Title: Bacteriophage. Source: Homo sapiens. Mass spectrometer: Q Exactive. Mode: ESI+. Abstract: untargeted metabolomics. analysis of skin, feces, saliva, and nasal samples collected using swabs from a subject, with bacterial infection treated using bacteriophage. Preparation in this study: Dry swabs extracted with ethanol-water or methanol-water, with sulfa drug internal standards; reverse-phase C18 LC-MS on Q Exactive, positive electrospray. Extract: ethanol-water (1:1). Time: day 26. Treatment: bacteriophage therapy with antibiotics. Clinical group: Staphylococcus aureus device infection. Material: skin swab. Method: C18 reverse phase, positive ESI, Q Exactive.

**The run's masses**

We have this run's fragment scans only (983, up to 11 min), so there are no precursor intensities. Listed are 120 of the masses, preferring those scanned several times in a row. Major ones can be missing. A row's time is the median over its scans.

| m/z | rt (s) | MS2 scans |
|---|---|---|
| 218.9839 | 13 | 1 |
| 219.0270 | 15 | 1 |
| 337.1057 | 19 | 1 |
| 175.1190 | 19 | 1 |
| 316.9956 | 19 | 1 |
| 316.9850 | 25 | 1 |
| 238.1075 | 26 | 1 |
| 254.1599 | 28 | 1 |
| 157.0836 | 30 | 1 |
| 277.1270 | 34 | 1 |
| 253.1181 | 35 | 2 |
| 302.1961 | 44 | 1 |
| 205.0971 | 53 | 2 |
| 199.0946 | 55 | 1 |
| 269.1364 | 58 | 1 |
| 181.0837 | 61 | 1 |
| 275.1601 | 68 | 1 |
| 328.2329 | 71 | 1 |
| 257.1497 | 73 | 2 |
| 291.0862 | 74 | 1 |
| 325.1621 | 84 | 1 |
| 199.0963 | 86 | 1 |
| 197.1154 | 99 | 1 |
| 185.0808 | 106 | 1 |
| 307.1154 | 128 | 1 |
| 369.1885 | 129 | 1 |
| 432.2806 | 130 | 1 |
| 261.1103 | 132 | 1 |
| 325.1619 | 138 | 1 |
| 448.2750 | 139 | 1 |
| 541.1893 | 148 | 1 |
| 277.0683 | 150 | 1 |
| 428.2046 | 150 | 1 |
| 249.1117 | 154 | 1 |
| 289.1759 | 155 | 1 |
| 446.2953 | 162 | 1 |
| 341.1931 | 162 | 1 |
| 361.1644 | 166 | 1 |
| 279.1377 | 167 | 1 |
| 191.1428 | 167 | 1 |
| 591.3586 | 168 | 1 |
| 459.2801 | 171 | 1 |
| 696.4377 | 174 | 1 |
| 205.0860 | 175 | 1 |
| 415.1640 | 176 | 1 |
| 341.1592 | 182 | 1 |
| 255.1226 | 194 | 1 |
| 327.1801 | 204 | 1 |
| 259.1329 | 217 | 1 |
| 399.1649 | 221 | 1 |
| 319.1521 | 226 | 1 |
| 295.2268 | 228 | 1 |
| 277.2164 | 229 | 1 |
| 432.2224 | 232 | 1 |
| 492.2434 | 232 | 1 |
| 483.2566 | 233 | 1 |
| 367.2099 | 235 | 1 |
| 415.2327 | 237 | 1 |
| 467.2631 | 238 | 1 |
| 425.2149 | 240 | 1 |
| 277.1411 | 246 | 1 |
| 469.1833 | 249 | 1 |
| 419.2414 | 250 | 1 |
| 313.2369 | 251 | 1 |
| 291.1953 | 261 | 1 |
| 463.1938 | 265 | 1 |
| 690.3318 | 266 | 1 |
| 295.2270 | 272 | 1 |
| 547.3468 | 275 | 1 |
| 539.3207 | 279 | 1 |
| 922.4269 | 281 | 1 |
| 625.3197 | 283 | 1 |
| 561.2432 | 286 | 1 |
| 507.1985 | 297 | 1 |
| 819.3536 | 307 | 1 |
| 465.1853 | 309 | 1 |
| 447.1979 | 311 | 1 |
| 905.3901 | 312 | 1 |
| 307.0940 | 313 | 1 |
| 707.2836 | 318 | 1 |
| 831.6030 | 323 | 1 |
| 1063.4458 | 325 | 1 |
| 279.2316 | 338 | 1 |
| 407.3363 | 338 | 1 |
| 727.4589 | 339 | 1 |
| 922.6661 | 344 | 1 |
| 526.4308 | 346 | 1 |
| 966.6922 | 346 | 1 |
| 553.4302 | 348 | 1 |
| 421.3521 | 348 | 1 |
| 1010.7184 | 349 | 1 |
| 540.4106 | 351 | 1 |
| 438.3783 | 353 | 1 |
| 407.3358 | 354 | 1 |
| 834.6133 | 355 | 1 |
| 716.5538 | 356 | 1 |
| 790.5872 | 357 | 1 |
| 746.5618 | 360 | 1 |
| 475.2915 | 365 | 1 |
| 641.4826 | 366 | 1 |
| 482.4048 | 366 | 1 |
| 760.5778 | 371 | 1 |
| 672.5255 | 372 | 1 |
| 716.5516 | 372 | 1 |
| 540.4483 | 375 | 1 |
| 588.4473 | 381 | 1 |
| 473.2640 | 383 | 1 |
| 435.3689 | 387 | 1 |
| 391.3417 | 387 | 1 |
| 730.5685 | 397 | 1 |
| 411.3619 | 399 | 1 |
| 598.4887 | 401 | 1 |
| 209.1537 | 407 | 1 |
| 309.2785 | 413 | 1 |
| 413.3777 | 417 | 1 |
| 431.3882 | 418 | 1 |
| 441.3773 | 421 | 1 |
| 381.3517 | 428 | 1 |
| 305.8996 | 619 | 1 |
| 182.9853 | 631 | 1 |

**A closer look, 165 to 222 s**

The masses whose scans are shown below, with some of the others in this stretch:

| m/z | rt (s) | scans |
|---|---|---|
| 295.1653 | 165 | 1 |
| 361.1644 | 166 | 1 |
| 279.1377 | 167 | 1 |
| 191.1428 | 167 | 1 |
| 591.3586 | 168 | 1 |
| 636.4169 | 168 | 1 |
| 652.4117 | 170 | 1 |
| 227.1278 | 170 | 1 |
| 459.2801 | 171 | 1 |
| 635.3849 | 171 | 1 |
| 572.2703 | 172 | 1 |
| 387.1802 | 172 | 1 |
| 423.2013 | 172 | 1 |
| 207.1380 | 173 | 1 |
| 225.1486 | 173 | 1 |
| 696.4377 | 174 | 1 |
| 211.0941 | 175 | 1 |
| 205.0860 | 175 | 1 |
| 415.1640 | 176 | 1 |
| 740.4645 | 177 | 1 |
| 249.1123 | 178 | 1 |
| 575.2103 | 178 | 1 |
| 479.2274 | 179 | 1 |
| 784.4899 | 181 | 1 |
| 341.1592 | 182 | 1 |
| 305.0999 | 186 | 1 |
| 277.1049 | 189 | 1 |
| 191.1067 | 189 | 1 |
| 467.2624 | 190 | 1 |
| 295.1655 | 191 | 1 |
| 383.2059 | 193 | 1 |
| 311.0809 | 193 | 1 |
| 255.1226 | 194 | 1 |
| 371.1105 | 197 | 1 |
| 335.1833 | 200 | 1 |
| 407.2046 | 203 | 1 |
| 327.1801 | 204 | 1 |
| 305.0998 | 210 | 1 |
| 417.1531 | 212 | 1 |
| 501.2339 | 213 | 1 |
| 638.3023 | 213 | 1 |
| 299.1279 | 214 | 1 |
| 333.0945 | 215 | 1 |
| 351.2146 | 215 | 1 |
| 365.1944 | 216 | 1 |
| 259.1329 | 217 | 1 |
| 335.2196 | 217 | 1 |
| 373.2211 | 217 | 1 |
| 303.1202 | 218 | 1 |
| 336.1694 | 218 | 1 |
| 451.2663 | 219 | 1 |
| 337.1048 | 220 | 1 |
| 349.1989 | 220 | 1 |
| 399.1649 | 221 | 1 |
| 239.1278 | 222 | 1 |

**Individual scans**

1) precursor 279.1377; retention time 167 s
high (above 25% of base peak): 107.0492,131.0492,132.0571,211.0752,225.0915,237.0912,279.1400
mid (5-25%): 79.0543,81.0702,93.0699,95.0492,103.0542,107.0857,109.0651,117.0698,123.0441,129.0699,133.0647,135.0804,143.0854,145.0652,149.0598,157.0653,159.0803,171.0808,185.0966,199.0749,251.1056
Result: Mass differences fit C2H4 to 251.1056, C3H6 to 237.0912, C5H8 to 211.0752. By mass alone: 135.0804 C9H11O+, 123.0441 C7H7O2+, 117.0698 C9H9+, 107.0492 C7H7O+, 103.0542 C8H7+. Candidate ion formulas, none certain: C19H19O2+ 0.87.

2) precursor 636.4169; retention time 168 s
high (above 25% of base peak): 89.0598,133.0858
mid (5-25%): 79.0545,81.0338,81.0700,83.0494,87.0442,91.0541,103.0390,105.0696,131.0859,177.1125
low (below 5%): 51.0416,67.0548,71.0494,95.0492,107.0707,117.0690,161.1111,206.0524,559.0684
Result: Ion C28H62NO14+, likely [M+NH4]+ of C28H58O14; structure open. Confidence 0.76. Likely class: Organooxygen compounds.
Candidates for C28H58O14 [M+NH4]+, with the chance of each: CCOCCOCCOCCOCCOCCOCCOCCOCCOCCOCCOCCOCCOCCO 0.11 | OCCOCCOCCOCCOCCOCCOCCCCOCCOCCOCCOCCOCCOCCO (in silico) 0.05 | something else 0.84

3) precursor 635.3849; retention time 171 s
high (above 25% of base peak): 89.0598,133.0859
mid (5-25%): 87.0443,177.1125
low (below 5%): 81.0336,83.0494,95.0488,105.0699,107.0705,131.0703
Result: Likely HO-PEG14-OH, OCCOCCOCCOCCOCCOCCOCCOCCOCCOCCOCCOCCOCCOCCO (C28H58O15, [M+H]+). Confidence 0.83. Likely class: Organooxygen compounds.
Candidates for C28H58O15 [M+H]+, with the chance of each: HO-PEG14-OH, OCCOCCOCCOCCOCCOCCOCCOCCOCCOCCOCCOCCOCCOCCO 0.83 | something else 0.17

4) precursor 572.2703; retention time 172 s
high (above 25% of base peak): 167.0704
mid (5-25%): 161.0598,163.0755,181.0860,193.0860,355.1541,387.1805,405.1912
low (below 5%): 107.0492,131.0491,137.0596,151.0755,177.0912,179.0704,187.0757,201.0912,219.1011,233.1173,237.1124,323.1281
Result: [M+NH4]+ of C27H38O12; a weak lead is Ssioriside, COc1cc(CC(CO)C(COC2OCC(O)C(O)C2O)Cc2cc(OC)c(O)c(OC)c2)cc(OC)c1O or something close to it. Confidence 0.69. Likely class: Lignan glycosides.

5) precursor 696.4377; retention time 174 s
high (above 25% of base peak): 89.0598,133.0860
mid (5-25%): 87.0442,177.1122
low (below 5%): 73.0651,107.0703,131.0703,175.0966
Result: Likely HO-PEG15-OH, OCCOCCOCCOCCOCCOCCOCCOCCOCCOCCOCCOCCOCCOCCOCCO (C30H62O16, [M+NH4]+). Confidence 0.89. Likely class: Organooxygen compounds.
Candidates for C30H62O16 [M+NH4]+, with the chance of each: HO-PEG15-OH, OCCOCCOCCOCCOCCOCCOCCOCCOCCOCCOCCOCCOCCOCCOCCO 0.89 | something else 0.11

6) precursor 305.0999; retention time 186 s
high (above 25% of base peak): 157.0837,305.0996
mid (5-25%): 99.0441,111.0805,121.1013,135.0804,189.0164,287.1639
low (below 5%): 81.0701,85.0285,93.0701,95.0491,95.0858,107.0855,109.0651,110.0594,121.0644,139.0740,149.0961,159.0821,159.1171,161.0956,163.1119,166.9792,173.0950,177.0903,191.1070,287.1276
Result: Ion C14H18NaO6+, likely [M+Na]+ of C14H18O6; structure open. Confidence 0.95. Likely class: Benzene and substituted derivatives.

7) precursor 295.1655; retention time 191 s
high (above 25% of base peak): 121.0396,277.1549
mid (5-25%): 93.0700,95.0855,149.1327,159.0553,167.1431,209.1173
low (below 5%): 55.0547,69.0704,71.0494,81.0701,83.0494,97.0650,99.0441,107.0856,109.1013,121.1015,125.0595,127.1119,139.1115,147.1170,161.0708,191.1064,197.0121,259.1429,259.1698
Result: Peaks explained: 277.1549 C15H21N2O3+, 121.0396 C6H5N2O+, 95.0855 C7H11+. Ion C15H23N2O4+, likely [M+H]+ of C15H22N2O4; structure open. Confidence 0.84.

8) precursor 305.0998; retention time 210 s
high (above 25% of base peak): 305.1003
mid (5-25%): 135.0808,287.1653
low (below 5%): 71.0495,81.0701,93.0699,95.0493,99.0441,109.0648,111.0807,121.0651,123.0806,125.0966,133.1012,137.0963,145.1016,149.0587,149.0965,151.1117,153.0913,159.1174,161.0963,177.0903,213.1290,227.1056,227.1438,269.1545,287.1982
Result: Best ion formula, uncertain: C14H18NaO6+. A better scan would help confirm this. Confidence 0.81.
Candidates for C14H18O6 [M+Na]+, with the chance of each: diethyl 2,5-dioxobicyclo[2.2.2]octane-1,4-dicarboxylate, CCOC(=O)C12CCC(C(=O)OCC)(CC1=O)C(=O)C2 0.15 | something else 0.85

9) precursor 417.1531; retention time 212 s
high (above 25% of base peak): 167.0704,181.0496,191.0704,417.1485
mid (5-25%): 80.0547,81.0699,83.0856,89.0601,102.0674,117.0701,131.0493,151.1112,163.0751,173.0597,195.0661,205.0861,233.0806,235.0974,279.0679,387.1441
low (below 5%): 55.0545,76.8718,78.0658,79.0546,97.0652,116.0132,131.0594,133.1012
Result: By mass alone: 167.0704 C9H11O3+, 117.0701 C9H9+, 89.0601 C4H9O2+, 83.0856 C6H11+, 81.0699 C6H9+. Possible markers: 89.0601 (polyethylene glycol unit). Candidate ion formulas, none certain: C22H25O8+ 0.22.

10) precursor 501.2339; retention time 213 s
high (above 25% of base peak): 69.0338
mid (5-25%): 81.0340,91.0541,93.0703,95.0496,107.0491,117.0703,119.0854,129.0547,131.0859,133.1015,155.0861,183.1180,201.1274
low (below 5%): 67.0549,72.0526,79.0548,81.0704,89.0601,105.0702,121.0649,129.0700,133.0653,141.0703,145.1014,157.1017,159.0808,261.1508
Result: By mass alone: 129.0547 C6H9O3+, 119.0854 C9H11+, 107.0491 C7H7O+, 91.0541 C7H7+, 69.0338 C4H5O+. Candidate ion formulas, none certain: C24H37O11+ 0.64; C25H33N4O7+ 0.11.

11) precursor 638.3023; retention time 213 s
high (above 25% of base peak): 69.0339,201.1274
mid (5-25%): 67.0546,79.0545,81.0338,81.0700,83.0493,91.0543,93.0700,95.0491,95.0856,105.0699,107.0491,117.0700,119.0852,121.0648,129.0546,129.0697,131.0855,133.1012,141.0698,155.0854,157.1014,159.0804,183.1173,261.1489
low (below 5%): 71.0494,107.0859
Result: Best ion formula, uncertain: C28H48NO15+. Confidence 0.56.

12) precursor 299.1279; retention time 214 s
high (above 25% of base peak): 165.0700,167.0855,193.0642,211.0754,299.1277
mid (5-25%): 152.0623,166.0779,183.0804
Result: Mass differences fit C5H8O4 to 167.0855. Ion C18H19O4+, likely [M+H]+ of C18H18O4; structure open. Confidence 0.72.

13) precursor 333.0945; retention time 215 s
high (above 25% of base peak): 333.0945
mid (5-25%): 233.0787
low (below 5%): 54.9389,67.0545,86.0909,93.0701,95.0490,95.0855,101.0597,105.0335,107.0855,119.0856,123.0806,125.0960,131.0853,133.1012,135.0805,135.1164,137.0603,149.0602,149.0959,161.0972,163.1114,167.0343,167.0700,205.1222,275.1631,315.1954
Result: Assigned product ions: 233.0787 C11H14NaO4+, 205.1222 C13H17O2+, 149.0959 C10H13O+, 105.0335 C7H5O+. Best ion formula, uncertain: C15H18NaO7+. Confidence 0.80.

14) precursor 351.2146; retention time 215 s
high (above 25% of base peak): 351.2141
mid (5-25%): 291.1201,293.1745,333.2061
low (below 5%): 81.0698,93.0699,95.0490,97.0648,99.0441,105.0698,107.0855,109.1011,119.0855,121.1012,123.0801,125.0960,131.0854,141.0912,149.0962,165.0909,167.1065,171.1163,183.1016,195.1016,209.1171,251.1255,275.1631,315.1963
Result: Best ion formula, uncertain: C18H32NaO5+. Another ion of the same compound would help confirm this. Confidence 0.57.

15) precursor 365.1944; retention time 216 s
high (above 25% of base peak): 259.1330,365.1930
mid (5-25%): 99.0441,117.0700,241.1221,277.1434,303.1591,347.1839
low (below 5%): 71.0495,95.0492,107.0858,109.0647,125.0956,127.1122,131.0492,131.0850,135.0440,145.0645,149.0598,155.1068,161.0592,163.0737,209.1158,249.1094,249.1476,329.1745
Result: By mass alone: 117.0700 C9H9+, 99.0441 C5H7O2+.

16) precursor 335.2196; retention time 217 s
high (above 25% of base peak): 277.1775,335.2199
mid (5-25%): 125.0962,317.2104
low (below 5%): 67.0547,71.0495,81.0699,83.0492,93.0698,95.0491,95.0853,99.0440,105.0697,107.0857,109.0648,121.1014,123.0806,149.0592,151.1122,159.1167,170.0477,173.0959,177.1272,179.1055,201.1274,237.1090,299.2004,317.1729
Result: Ion C18H32NaO4+, likely [M+Na]+ of C18H32O4; structure open. A better scan would help confirm this. Confidence 0.91.

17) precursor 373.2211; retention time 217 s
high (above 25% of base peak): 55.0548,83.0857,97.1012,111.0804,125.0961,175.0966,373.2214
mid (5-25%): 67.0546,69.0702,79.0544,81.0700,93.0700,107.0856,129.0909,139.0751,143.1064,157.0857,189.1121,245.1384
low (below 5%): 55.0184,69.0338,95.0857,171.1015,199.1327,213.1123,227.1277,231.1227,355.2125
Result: Best ion formula, uncertain: C19H33O7+. Confidence 0.88.

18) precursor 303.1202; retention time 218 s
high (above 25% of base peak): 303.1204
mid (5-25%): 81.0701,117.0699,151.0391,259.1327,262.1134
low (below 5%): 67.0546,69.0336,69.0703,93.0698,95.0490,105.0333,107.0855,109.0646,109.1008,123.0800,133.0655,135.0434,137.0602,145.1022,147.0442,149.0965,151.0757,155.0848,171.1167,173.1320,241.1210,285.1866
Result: Best ion formula, uncertain: C15H20NaO5+. Confidence 0.80.
Candidates for C15H20O5 [M+Na]+, with the chance of each: Marasmal C, CC1(C)CCCC23C(=O)OC(O)C2C(C=O)=CCC13O 0.10 | Mniopetal F, CC1(C)CCC(O)C23C(=O)OC(O)C2C(C=O)=CCC13 0.09 | something else 0.81

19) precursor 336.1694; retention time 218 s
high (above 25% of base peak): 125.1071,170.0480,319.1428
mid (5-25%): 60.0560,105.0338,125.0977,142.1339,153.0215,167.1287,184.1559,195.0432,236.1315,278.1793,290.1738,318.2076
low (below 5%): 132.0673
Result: Mass differences fit NH3 to 319.1428. By mass alone: 167.1287 C8H15N4+, 142.1339 C7H16N3+, 125.1071 C7H13N2+. Candidate ion formulas, none certain: C12H26N5O4S+ 0.40.

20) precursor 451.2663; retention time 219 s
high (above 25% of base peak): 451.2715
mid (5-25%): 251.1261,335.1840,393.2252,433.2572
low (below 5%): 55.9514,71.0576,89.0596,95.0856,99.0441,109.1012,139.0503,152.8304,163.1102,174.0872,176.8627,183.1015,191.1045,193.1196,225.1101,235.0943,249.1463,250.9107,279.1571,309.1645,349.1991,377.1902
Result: By mass alone: 109.1012 C8H13+, 99.0441 C5H7O2+, 95.0856 C7H11+, 89.0596 C4H9O2+. Possible markers: 89.0596 (polyethylene glycol unit). Candidate ion formulas, none certain: C23H40NaO7+ 0.59; C21H35N6O5+ 0.41. Top candidate: [M+Na]+ of C23H40O7.

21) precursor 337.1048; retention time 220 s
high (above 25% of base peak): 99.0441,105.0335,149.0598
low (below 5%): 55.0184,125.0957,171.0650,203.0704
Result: Best ion formula, uncertain: C18H18NaO5+. A better scan would help confirm this. Confidence 0.76.

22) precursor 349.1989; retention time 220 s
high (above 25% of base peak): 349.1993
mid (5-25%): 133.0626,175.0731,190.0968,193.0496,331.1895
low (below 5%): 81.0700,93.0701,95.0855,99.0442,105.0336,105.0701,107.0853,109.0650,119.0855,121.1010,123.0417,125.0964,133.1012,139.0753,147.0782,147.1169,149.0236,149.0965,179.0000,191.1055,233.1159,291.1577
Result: Mass differences fit H2O to 331.1895. Ion C18H30NaO5+, likely [M+Na]+ of C18H30O5; structure open. Another ion of the same compound would help confirm this. Confidence 0.76.

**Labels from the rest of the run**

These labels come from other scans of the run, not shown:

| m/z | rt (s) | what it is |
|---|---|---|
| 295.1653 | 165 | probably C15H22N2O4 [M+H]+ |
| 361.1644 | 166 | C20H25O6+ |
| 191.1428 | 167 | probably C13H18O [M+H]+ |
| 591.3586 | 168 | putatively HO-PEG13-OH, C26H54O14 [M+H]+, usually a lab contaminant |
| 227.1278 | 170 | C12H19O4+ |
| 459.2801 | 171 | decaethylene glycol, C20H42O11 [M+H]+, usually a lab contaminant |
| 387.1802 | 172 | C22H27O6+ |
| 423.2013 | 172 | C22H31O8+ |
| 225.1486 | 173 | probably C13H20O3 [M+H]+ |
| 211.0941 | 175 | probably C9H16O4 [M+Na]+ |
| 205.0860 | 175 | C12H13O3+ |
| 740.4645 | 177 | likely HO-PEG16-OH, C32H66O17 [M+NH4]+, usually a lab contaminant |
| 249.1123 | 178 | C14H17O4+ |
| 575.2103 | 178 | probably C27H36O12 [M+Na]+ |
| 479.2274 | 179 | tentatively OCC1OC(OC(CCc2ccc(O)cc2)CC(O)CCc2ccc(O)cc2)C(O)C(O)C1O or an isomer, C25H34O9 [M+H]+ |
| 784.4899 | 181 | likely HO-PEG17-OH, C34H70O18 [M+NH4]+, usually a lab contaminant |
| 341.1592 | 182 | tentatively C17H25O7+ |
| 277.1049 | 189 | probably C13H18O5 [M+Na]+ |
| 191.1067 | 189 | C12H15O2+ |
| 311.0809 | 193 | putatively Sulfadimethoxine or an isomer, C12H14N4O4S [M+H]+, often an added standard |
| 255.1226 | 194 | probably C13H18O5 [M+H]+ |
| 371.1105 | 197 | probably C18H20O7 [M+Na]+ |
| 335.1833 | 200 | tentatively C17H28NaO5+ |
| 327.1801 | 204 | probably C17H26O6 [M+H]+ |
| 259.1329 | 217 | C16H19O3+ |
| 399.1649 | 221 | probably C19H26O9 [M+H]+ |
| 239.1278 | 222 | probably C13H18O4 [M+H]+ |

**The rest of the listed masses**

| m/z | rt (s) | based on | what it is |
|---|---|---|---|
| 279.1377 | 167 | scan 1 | unknown |
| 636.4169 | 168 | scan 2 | probably C28H58O14 [M+NH4]+, in a PEG-type series, so probably a contaminant |
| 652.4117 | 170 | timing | probably [M+NH4]+ of the molecule that gives 635.3849 (likely HO-PEG14-OH), usually a lab contaminant |
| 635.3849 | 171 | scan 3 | likely HO-PEG14-OH, C28H58O15 [M+H]+, usually a lab contaminant |
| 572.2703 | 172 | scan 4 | tentatively Ssioriside or an isomer, C27H38O12 [M+NH4]+ |
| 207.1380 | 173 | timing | probably [M+H-H2O]+ of the molecule that gives 225.1486 (C13H20O3) |
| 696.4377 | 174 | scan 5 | likely HO-PEG15-OH, C30H62O16 [M+NH4]+, usually a lab contaminant |
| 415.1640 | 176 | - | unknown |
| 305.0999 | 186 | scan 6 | probably C14H18O6 [M+Na]+ |
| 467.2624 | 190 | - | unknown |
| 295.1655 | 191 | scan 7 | probably C15H22N2O4 [M+H]+ |
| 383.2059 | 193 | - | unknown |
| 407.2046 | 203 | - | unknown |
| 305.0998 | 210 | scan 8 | tentatively C14H18NaO6+ |
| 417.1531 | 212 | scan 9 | unknown |
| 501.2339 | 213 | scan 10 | unknown |
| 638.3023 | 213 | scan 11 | tentatively C28H48NO15+ |
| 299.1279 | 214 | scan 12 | probably C18H18O4 [M+H]+ |
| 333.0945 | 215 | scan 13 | tentatively C15H18NaO7+ |
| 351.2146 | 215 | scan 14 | tentatively C18H32NaO5+ |
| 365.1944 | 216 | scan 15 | unknown |
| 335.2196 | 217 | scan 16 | probably C18H32O4 [M+Na]+ |
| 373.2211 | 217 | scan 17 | tentatively C19H33O7+ |
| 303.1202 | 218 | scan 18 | tentatively C15H20NaO5+ |
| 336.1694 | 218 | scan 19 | unknown |
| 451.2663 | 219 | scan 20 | unknown |
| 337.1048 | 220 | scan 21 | tentatively C18H18NaO5+ |
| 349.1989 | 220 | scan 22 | probably C18H30O5 [M+Na]+ |

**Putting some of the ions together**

- At 171 s, 2 masses probably come from one molecule, likely HO-PEG14-OH (C28H58O15), usually a lab contaminant: 635.3849 [M+H]+ and 652.4117 [M+NH4]+.
- At 173 s, 2 masses probably come from one molecule, C13H20O3: 225.1486 [M+H]+ and 207.1380 [M+H-H2O]+.